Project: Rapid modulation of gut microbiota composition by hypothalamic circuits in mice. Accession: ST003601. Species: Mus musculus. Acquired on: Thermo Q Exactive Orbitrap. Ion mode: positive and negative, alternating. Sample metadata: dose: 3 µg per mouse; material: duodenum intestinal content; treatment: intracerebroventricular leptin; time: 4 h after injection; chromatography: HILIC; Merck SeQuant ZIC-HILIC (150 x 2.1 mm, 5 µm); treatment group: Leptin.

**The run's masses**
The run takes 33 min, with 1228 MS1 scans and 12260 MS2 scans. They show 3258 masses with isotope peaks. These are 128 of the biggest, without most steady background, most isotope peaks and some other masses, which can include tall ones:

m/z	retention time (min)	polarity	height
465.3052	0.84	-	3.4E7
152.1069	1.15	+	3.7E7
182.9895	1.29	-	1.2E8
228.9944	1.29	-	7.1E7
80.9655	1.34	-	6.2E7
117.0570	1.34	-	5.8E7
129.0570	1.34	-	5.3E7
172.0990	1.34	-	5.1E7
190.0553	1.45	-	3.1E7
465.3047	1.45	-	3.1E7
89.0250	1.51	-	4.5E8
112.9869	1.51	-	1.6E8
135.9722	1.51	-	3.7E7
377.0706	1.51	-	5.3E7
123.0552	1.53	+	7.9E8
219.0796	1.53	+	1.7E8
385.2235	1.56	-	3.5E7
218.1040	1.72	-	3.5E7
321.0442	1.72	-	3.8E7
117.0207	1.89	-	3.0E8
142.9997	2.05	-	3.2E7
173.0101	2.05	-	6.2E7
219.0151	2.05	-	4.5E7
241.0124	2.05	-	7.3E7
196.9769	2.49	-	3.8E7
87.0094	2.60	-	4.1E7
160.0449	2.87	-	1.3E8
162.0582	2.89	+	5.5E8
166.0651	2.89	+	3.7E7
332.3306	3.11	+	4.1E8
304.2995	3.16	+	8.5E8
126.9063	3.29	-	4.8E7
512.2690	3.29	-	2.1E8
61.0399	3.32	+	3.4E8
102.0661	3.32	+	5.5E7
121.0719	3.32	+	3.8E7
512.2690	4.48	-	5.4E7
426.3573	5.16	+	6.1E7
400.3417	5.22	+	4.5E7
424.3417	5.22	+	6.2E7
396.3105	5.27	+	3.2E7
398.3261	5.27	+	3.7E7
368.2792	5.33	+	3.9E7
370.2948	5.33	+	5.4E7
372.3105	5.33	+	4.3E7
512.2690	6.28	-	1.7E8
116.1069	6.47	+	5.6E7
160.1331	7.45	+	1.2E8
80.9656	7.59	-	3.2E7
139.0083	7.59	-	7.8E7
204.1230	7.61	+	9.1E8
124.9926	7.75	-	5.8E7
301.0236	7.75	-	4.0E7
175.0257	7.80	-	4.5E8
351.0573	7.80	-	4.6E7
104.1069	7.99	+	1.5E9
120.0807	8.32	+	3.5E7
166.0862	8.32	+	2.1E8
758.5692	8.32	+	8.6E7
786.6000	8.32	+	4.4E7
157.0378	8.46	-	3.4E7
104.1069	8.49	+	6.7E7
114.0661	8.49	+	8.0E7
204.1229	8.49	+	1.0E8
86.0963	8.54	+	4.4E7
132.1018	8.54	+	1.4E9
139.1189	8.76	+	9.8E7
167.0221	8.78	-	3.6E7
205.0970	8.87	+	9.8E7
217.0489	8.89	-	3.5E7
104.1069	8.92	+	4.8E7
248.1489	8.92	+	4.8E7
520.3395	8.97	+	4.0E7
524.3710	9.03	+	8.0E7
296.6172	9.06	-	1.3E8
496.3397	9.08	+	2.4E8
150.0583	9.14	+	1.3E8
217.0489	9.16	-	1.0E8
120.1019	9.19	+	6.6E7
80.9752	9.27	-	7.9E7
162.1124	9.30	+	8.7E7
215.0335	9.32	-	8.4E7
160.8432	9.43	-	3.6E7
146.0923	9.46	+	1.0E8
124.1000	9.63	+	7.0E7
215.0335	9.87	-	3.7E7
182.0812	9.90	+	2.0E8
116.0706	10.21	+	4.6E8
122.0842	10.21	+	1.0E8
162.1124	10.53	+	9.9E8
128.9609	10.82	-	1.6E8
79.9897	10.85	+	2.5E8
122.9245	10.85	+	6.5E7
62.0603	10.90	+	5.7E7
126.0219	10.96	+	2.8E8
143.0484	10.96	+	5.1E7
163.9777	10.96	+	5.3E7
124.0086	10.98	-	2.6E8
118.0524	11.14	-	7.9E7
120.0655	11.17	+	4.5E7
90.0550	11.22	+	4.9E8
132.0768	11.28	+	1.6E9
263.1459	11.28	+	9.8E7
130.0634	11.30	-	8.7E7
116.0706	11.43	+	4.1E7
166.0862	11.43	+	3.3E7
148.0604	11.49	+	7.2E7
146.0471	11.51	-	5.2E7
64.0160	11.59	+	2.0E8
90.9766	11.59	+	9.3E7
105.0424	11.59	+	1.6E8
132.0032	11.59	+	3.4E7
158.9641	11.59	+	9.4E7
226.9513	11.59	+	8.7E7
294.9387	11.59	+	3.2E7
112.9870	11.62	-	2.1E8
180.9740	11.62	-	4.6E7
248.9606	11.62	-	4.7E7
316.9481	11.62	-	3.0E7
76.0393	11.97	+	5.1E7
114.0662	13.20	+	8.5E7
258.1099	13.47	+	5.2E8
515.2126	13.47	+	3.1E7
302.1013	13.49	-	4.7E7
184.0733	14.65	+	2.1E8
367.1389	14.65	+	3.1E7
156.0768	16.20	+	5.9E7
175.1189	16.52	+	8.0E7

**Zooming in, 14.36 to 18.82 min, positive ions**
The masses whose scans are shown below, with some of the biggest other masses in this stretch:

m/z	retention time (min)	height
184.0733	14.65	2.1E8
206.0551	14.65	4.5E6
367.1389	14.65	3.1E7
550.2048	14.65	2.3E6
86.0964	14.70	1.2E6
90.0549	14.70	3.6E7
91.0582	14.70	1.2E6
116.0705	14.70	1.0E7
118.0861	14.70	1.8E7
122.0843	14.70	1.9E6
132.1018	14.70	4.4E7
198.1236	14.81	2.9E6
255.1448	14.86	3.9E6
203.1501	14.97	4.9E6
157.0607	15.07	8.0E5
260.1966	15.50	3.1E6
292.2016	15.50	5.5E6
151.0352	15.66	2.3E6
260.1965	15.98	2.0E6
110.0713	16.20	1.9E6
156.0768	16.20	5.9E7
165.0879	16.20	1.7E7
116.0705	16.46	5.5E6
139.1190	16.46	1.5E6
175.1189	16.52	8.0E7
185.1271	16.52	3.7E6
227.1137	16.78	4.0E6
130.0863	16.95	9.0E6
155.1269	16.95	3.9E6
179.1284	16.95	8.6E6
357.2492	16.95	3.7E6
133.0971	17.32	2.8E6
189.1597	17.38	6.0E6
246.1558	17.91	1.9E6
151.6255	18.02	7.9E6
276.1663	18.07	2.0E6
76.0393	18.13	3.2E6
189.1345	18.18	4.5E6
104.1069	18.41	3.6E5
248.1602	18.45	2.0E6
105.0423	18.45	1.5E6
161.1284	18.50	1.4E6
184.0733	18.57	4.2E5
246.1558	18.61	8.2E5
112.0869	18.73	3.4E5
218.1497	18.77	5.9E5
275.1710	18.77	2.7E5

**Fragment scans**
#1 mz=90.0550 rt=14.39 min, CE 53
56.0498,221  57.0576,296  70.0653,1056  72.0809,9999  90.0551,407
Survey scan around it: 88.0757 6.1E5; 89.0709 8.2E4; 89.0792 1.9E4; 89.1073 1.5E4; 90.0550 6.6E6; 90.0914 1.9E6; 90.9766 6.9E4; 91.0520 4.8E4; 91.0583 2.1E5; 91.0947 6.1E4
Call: The ion is C3H8NO2+. Possibly formed in the source. Some main peaks are unassigned, so the spectrum may be mixed.

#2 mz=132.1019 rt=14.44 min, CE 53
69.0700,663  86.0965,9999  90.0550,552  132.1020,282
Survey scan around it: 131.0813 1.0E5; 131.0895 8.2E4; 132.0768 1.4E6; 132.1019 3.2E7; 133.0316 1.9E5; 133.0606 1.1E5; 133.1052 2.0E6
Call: [M+H]+ of C6H13NO2; a weak lead is Leucine, CC(C)CC(N)C(=O)O or something close to it. Estimated probability 0.55. Class: Carboxylic acids and derivatives.
Structure candidates for C6H13NO2 [M+H]+, most likely first:
Leucine, CC(C)CC(N)C(=O)O, p=27%
Isoleucine, CCC(C)C(N)C(=O)O, p=10%
not listed, p=63%
Peaks:
69.0700: C5H9+ loss of CH5NO2
86.0965: C5H12N+ loss of CH2O2
90.0550: C3H8NO2+ loss of C3H6
132.1020: C6H14NO2+ precursor

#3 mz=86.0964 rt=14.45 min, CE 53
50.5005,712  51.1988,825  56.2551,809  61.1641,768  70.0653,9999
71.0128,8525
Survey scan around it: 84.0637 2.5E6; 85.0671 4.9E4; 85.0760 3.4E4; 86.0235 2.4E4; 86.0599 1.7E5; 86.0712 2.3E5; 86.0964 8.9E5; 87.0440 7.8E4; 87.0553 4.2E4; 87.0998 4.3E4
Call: The ion is C5H12N+. Possibly formed in the source. Estimated probability 1.00.
Peaks:
70.0653: C4H8N+ loss of CH4

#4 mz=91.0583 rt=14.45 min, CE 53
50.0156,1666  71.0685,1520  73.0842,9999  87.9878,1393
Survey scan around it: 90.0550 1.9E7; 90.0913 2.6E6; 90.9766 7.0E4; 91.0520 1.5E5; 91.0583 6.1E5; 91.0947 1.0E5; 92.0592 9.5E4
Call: The ion is C3H8NO2+. What was isolated is the M+1 isotope of that ion.

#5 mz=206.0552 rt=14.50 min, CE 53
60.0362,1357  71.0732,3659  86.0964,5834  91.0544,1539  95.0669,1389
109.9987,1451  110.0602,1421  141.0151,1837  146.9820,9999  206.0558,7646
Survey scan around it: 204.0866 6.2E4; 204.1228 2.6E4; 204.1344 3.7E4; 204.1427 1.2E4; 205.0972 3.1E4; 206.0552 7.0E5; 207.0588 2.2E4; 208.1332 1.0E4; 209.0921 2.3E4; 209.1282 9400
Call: [M+Na]+ of C5H14NO4P, probably Phosphocholine, C[N+](C)(C)CCOP(=O)([O-])O. Estimated probability 0.82. Class: Organic phosphoric acids and derivatives.
Structure candidates for C5H14NO4P [M+Na]+, most likely first:
Phosphocholine, C[N+](C)(C)CCOP(=O)([O-])O, p=82%
not listed, p=18%
Peaks:
86.0964: C5H12N+
146.9820: C2H5NaO4P+ loss of C3H9N
206.0558: C5H14NNaO4P+ precursor

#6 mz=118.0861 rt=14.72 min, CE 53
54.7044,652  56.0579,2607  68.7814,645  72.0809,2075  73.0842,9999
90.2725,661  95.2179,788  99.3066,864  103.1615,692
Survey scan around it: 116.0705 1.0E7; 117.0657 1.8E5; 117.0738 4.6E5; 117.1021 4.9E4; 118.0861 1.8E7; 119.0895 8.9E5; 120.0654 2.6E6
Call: The ion is C5H12NO2+. Some main peaks are unassigned, so the spectrum may be mixed.

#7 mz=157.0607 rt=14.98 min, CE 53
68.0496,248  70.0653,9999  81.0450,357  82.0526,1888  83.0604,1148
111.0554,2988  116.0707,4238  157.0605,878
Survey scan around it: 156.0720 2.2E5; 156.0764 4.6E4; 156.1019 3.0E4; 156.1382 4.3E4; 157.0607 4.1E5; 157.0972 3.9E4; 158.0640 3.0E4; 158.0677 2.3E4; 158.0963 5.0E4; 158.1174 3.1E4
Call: [M+H]+ of C6H8N2O3, probably O=C(O)C(O)Cc1c[nH]cn1. Estimated probability 0.79. Class: Azoles.
Structure candidates for C6H8N2O3 [M+H]+, most likely first:
O=C(O)C(O)Cc1c[nH]cn1, p=79%
not listed, p=21%
Peaks:
70.0653: C4H8N+ loss of C2HNO3
83.0604: C4H7N2+ from *Cc1c[nH]cn1
111.0554: C5H7N2O+ loss of CH2O2
157.0605: C6H9N2O3+ precursor

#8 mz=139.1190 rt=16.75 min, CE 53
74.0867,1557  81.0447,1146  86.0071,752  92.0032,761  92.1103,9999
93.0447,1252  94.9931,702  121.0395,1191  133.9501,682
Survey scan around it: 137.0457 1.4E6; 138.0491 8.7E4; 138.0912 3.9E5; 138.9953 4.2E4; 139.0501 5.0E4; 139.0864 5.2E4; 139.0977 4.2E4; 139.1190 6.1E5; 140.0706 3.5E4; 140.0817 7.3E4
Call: Formula: undetermined. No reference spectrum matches.

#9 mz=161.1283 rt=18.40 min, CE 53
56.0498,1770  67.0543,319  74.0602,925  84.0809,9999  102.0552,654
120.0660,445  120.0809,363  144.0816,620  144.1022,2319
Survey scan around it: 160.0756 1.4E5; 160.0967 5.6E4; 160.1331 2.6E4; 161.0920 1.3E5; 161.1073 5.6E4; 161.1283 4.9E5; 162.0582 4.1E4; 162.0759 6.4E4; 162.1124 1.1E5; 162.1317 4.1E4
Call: The ion is C7H17N2O2+. Estimated probability 1.00. Class: Carboxylic acids and derivatives.
Peaks:
56.0498: C3H6N+
74.0602: C3H8NO+ loss of C4H9NO
84.0809: C5H10N+ loss of C2H7NO2
102.0552: C4H8NO2+ loss of C3H9N
144.1022: C7H14NO2+ loss of NH3

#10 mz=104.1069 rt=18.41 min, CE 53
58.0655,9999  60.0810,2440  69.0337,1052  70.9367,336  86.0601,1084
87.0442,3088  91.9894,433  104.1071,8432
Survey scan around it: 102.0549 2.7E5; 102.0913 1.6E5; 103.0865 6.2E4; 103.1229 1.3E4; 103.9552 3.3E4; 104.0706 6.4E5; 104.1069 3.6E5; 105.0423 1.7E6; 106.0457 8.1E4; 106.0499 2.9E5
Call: Best structure, with high confidence: Choline, C[N+](C)(C)CCO (C5H14NO, [M]+). Estimated probability 0.94. Class: Organonitrogen compounds.
Structure candidates for C5H14NO [M]+, most likely first:
Choline, C[N+](C)(C)CCO, p=94%
not listed, p=6%
Peaks:
58.0655: C3H8N+ dimethyliminium
60.0810: C3H10N+ protonated trimethylamine
104.1071: C5H14NO+ precursor

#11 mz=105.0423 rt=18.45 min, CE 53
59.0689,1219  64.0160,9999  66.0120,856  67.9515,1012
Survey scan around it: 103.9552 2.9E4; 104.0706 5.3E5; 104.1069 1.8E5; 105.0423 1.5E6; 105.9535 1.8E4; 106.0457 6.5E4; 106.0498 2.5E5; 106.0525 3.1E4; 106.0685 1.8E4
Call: The ion is C4H6N2Na+. Another ion of the same compound would help confirm this. Estimated probability 0.98.
Peaks:
64.0160: C2H3NNa+ loss of C2H3N

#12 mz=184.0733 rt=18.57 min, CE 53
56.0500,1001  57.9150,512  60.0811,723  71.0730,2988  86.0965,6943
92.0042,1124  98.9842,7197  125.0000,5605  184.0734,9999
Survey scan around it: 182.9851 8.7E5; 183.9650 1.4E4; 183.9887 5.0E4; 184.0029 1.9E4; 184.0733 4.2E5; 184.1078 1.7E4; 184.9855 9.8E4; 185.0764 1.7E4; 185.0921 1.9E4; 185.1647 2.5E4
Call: Best structure, with high confidence: Phosphocholine, C[N+](C)(C)CCOP(=O)([O-])O (C5H15NO4P, [M]+). Estimated probability 0.94.
Structure candidates for C5H14NO4P [M]+, most likely first:
Phosphocholine, C[N+](C)(C)CCOP(=O)([O-])O, p=94%
not listed, p=6%
Peaks:
56.0500: C3H6N+
60.0811: C3H10N+ protonated trimethylamine
86.0965: C5H12N+ loss of H3PO4
98.9842: H4O4P+ loss of C5H11N
125.0000: C2H6O4P+ loss of C3H9N
184.0734: C5H15NO4P+ precursor

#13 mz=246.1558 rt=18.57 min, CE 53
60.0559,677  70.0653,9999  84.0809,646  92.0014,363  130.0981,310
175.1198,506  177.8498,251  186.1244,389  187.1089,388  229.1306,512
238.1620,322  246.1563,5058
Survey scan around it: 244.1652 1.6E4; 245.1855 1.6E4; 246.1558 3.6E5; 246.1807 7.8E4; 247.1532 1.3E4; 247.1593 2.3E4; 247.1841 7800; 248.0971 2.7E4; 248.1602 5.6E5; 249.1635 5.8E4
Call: Ion C9H20N5O3+, likely [M+H]+ of C9H19N5O3; structure open. Estimated probability 0.96. Class: Carboxylic acids and derivatives.
Structure candidates for C9H19N5O3 [M+H]+, most likely first:
Arginylalanine, CC(NC(=O)C(N)CCCNC(=N)N)C(=O)O, p=24%
alanylarginine, CC(N)C(=O)NC(CCCN=C(N)N)C(=O)O, p=5%
not listed, p=71%
Peaks:
70.0653: C4H8N+
84.0809: C5H10N+
175.1198: C6H15N4O2+ loss of C3H5NO
229.1306: C9H17N4O3+ loss of NH3
246.1563: C9H20N5O3+ precursor

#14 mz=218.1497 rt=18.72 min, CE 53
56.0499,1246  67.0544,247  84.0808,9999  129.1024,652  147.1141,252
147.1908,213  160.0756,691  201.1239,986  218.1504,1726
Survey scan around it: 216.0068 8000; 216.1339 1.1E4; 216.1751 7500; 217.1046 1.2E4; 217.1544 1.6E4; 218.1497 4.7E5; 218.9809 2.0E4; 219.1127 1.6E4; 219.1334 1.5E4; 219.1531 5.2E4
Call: The ion is C9H20N3O3+. Estimated probability 1.00. Class: Carboxylic acids and derivatives.
Peaks:
56.0499: C3H6N+
84.0808: C5H10N+
129.1024: C6H13N2O+ loss of C3H7NO2
201.1239: C9H17N2O3+ loss of NH3
218.1504: C9H20N3O3+ precursor

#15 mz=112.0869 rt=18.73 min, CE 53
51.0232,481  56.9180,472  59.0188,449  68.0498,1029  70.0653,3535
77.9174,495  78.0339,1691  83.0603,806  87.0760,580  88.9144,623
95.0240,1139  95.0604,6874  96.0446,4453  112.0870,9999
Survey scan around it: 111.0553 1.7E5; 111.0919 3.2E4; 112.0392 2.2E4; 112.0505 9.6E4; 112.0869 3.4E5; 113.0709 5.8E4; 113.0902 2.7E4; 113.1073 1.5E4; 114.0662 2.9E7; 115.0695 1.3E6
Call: The ion is C5H10N3+. Possibly formed in the source. Estimated probability 1.00.
Peaks:
51.0232: C4H3+ loss of CH7N3
68.0498: C4H6N+ loss of CH4N2
70.0653: C4H8N+ loss of CH2N2
83.0603: C4H7N2+ loss of CH3N
95.0604: C5H7N2+ loss of NH3
112.0870: C5H10N3+ precursor

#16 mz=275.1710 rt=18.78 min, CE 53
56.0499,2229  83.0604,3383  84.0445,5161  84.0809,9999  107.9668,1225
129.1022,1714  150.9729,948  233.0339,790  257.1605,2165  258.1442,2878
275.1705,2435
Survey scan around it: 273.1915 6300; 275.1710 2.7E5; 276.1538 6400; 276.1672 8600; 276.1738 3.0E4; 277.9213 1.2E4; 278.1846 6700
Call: [M+H]+ of C11H22N4O4; a weak lead is Gln-Lys, NCCCCC(NC(=O)C(N)CCC(N)=O)C(=O)O or something close to it. Estimated probability 0.67. Class: Carboxylic acids and derivatives.
Peaks:
56.0499: C3H6N+
83.0604: C4H7N2+
84.0445: C4H6NO+
84.0809: C5H10N+
129.1022: C6H13N2O+
257.1605: C11H21N4O3+ loss of H2O
258.1442: C11H20N3O4+ loss of NH3
275.1705: C11H23N4O4+ precursor

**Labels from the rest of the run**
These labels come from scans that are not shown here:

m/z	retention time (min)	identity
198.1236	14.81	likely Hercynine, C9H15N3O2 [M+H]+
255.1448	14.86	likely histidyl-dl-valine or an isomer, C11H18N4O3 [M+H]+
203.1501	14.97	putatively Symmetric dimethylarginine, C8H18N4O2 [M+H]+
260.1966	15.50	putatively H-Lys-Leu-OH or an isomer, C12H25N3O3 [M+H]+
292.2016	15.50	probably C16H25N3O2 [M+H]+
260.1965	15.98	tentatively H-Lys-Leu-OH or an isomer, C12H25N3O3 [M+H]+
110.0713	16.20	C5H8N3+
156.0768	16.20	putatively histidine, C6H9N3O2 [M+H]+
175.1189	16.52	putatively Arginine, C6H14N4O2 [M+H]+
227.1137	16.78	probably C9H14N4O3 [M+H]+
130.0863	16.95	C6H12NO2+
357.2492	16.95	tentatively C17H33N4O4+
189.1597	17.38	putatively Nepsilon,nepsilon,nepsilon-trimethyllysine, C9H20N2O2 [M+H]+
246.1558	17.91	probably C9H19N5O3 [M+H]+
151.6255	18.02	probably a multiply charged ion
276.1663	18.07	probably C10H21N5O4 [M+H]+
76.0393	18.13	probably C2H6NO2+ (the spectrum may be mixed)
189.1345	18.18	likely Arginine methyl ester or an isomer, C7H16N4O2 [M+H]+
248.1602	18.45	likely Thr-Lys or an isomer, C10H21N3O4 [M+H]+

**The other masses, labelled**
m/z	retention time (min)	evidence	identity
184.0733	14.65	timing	probably [M+H]+ of the molecule that gives 206.0551 (likely Phosphocholine)
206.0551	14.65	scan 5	likely Phosphocholine, C5H14NO4P [M+Na]+
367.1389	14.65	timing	probably [2M+H]+ of the molecule that gives 206.0551 (likely Phosphocholine)
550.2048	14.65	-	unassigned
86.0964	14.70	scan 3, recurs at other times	C5H12N+ (perhaps background, or a peak's tail)
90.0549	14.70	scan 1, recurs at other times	probably C3H8NO2+ (the spectrum may be mixed) (perhaps background, or a peak's tail)
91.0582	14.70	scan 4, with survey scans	probably an isotope peak of 90.0549
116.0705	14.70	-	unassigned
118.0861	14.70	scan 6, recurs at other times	probably C5H12NO2+ (the spectrum may be mixed) (perhaps background, or a peak's tail)
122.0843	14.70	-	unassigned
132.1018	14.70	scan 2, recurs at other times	tentatively Leucine or an isomer, C6H13NO2 [M+H]+ (perhaps background, or a peak's tail)
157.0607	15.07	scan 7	likely O=C(O)C(O)Cc1c[nH]cn1, C6H8N2O3 [M+H]+
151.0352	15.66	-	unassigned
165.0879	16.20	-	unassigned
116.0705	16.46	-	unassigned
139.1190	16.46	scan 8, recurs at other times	unassigned (perhaps background, or a peak's tail)
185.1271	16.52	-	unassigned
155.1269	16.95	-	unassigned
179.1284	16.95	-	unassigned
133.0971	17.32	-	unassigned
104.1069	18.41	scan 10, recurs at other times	Choline, C5H14NO [M]+ (perhaps background, or a peak's tail)
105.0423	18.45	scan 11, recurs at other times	probably C4H6N2Na+ (perhaps background, or a peak's tail)
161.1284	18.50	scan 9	C7H17N2O2+
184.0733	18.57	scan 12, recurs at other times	Phosphocholine, C5H15NO4P [M]+ (perhaps background, or a peak's tail)
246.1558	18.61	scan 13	probably C9H19N5O3 [M+H]+
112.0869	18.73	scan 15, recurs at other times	C5H10N3+ (perhaps background, or a peak's tail)
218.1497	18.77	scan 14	C9H20N3O3+
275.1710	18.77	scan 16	tentatively Gln-Lys or an isomer, C11H22N4O4 [M+H]+

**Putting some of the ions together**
- At 14.65 min, 3 masses probably come from one molecule, likely Phosphocholine (C5H14NO4P): 206.0551 [M+Na]+, 184.0733 [M+H]+ and 367.1389 [2M+H]+.